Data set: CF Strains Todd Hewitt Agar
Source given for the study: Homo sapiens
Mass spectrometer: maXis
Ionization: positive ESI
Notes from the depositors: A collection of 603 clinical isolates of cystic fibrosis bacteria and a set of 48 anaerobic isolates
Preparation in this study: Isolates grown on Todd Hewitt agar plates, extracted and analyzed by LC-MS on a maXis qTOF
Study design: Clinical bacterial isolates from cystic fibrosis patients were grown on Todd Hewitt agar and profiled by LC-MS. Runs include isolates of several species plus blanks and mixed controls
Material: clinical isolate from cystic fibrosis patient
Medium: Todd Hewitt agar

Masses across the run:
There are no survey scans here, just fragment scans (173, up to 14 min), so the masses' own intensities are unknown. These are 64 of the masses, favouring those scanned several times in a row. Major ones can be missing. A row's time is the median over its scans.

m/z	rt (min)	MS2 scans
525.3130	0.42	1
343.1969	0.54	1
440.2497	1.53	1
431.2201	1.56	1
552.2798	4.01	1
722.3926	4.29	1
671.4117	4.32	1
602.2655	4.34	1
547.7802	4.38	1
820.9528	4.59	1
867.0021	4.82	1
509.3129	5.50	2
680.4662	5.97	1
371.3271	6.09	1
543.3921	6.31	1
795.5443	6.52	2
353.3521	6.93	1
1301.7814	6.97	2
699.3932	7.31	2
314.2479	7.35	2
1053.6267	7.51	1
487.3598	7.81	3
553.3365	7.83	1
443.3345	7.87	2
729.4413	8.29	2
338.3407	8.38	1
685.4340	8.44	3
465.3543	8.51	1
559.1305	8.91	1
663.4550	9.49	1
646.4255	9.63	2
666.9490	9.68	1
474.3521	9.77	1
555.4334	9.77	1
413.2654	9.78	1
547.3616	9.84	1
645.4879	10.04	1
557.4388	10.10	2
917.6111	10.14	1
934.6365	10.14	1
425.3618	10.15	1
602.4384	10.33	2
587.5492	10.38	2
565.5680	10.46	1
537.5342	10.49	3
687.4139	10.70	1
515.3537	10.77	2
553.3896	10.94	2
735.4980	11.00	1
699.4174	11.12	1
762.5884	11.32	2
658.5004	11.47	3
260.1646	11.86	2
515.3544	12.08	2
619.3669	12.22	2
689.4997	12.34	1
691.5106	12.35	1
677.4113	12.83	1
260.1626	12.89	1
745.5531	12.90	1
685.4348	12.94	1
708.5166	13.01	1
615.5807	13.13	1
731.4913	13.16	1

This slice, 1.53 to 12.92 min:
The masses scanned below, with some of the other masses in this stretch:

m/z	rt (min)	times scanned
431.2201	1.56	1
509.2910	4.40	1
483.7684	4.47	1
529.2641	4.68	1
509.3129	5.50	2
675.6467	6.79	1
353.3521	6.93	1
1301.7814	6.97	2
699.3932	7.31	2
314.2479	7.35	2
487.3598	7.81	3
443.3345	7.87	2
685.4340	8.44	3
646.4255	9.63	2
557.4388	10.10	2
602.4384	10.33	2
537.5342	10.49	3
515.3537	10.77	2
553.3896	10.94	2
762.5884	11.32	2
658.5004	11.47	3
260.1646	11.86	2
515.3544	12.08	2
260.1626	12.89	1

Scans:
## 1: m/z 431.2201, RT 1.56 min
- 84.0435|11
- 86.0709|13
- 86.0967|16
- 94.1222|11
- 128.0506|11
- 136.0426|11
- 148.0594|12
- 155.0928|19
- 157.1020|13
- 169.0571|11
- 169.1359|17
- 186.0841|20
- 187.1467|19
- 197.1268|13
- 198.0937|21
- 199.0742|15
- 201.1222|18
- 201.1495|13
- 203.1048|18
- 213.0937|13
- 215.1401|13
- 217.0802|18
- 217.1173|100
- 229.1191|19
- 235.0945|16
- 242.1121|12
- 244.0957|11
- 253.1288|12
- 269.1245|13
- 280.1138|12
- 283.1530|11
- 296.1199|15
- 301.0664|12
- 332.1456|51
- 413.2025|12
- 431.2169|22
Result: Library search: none. No formula scored well. Fragments with one fitting formula: 86.0967 C5H12N+. Often a marker: 86.0967 (leucine or isoleucine immonium); isomers are possible.

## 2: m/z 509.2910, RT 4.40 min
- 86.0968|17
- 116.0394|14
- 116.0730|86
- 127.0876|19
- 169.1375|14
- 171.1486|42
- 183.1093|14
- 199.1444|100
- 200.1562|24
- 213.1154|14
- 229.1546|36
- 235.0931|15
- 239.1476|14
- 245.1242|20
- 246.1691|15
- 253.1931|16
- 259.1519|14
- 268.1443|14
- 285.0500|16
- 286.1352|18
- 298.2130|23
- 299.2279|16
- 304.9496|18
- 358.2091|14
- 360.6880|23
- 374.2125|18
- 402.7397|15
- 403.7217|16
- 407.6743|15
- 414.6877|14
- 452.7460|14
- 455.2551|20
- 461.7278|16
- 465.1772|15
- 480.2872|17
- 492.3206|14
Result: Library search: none. No formula scored well. Losses from the precursor: 3 H2O to 455.2551. Fragments with one fitting formula: 86.0968 C5H12N+. Often a marker: 86.0968 (leucine or isoleucine immonium); isomers are possible.

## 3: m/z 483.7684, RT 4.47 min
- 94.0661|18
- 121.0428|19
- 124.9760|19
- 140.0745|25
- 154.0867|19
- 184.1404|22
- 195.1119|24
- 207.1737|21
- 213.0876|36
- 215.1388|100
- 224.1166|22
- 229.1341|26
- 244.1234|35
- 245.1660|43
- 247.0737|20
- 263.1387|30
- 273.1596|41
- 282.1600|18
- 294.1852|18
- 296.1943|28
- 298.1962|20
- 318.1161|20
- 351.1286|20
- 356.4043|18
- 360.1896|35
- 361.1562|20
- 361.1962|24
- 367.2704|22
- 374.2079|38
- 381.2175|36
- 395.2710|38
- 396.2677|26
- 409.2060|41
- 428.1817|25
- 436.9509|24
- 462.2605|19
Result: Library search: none. No formula scored well. Fragments with one fitting formula: 154.0867 C8H12NO2+, 94.0661 C6H8N+.

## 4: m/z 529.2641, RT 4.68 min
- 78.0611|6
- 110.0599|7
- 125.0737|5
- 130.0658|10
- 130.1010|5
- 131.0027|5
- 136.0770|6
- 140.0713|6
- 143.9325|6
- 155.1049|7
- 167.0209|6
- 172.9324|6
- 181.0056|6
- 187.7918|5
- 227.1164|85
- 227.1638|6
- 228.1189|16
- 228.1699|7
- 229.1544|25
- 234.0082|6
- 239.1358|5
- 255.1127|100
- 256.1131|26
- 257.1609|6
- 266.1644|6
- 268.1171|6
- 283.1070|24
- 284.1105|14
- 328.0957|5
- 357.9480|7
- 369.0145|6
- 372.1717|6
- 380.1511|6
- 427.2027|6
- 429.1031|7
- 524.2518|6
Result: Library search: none. No formula scored well. Fragments with one fitting formula: 140.0713 C7H10NO2+, 130.0658 C9H8N+.

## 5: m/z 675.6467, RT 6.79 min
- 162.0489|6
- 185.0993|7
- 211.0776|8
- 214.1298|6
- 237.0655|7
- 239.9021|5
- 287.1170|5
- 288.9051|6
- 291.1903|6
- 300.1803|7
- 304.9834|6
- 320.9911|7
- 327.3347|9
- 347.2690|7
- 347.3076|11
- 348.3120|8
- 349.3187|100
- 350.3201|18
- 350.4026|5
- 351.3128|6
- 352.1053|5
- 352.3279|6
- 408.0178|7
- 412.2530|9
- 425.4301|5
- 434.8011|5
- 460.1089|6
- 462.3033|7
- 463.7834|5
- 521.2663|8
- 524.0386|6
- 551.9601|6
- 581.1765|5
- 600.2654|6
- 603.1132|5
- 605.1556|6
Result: Ion formula probably C40H84N4NaO2+. Another ion of the same compound would help confirm this.
Assigned peaks: 185.0993 = C5H14N4NaO2+ | 327.3347 = C20H43N2O+ | 352.3279 = C19H43N3NaO+

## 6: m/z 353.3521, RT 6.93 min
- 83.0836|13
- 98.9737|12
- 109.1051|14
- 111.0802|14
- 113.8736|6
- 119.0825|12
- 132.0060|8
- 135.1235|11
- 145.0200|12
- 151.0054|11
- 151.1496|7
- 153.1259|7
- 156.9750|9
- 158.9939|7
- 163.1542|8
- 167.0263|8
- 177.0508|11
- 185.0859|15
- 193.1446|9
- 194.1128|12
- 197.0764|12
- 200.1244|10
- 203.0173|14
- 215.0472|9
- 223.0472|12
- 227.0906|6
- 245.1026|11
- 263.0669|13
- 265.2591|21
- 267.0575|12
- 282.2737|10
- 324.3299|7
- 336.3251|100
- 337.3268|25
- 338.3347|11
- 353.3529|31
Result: Ion C22H45N2O+, likely [M+H]+ of C22H44N2O; structure open. Some main peaks are unassigned, so the spectrum may be mixed.

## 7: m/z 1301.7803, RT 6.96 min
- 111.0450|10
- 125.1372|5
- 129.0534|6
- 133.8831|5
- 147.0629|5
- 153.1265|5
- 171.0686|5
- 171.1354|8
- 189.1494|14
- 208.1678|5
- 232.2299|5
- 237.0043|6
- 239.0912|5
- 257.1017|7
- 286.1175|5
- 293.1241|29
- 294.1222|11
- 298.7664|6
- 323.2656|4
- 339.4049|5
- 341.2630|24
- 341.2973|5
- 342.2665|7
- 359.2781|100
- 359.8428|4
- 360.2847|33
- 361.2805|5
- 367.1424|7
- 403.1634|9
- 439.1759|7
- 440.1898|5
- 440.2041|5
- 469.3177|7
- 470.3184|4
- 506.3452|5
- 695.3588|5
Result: Ion C64H117O26+, likely [M+H]+ of C64H116O26; structure open.
Assigned peaks: 111.0450 = C6H7O2+ | 129.0534 = C6H9O3+ | 153.1265 = C10H17O+ | 189.1494 = C10H21O3+ | 239.0912 = C12H15O5+ | 257.1017 = C12H17O6+ | 293.1241 = C12H21O8+ | 359.2781 = C20H39O5+ | 469.3177 = C26H45O7+

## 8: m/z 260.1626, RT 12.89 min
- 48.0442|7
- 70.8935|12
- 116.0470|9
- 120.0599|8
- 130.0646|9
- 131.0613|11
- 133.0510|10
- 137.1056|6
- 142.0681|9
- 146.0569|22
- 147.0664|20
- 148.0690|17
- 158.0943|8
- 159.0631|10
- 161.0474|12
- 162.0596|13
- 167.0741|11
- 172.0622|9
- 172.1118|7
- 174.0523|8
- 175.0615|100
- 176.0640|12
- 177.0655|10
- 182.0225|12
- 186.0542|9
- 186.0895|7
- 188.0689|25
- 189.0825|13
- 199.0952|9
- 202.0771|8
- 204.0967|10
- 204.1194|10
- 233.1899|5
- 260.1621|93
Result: Likely 2-heptyl-3-hydroxy-4(1H)-Quinolone, CCCCCCCc1nc2ccccc2c(O)c1O or a close isomer (C16H21NO2, [M+H]+). Class: Quinolines and derivatives.
Assigned peaks: 48.0442 = CH6NO+ | 130.0646 = C9H8N+ | 172.1118 = C12H14N+ (C4H8O2 lost) | 186.0895 = C12H12NO+ (C4H10O lost) | 188.0689 = C11H10NO2+ (C5H12 lost) | 260.1621 = C16H22NO2+ (precursor)
Possible structures for C16H21NO2 [M+H]+ (probability): 2-heptyl-3-hydroxy-4(1H)-Quinolone, CCCCCCCc1nc2ccccc2c(O)c1O, p=43% | not listed, p=57%

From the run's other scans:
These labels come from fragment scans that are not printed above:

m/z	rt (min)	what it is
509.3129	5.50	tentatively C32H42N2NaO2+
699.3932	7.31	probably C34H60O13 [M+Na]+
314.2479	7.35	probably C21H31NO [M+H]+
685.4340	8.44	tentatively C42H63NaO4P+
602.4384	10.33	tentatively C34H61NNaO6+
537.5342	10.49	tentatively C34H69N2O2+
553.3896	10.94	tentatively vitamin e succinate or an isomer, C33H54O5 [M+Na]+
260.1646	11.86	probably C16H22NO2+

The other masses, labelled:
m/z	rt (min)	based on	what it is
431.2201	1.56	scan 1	unknown
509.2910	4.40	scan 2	unknown
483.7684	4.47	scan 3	unknown
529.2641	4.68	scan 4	unknown
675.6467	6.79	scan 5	tentatively C40H84N4NaO2+
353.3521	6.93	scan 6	probably C22H44N2O [M+H]+ (the spectrum may be mixed)
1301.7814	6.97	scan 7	probably C64H116O26 [M+H]+
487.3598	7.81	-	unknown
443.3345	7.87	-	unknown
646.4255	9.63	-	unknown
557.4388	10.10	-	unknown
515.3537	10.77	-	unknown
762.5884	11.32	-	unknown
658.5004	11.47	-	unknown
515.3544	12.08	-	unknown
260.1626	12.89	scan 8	likely 2-heptyl-3-hydroxy-4(1H)-Quinolone or an isomer, C16H21NO2 [M+H]+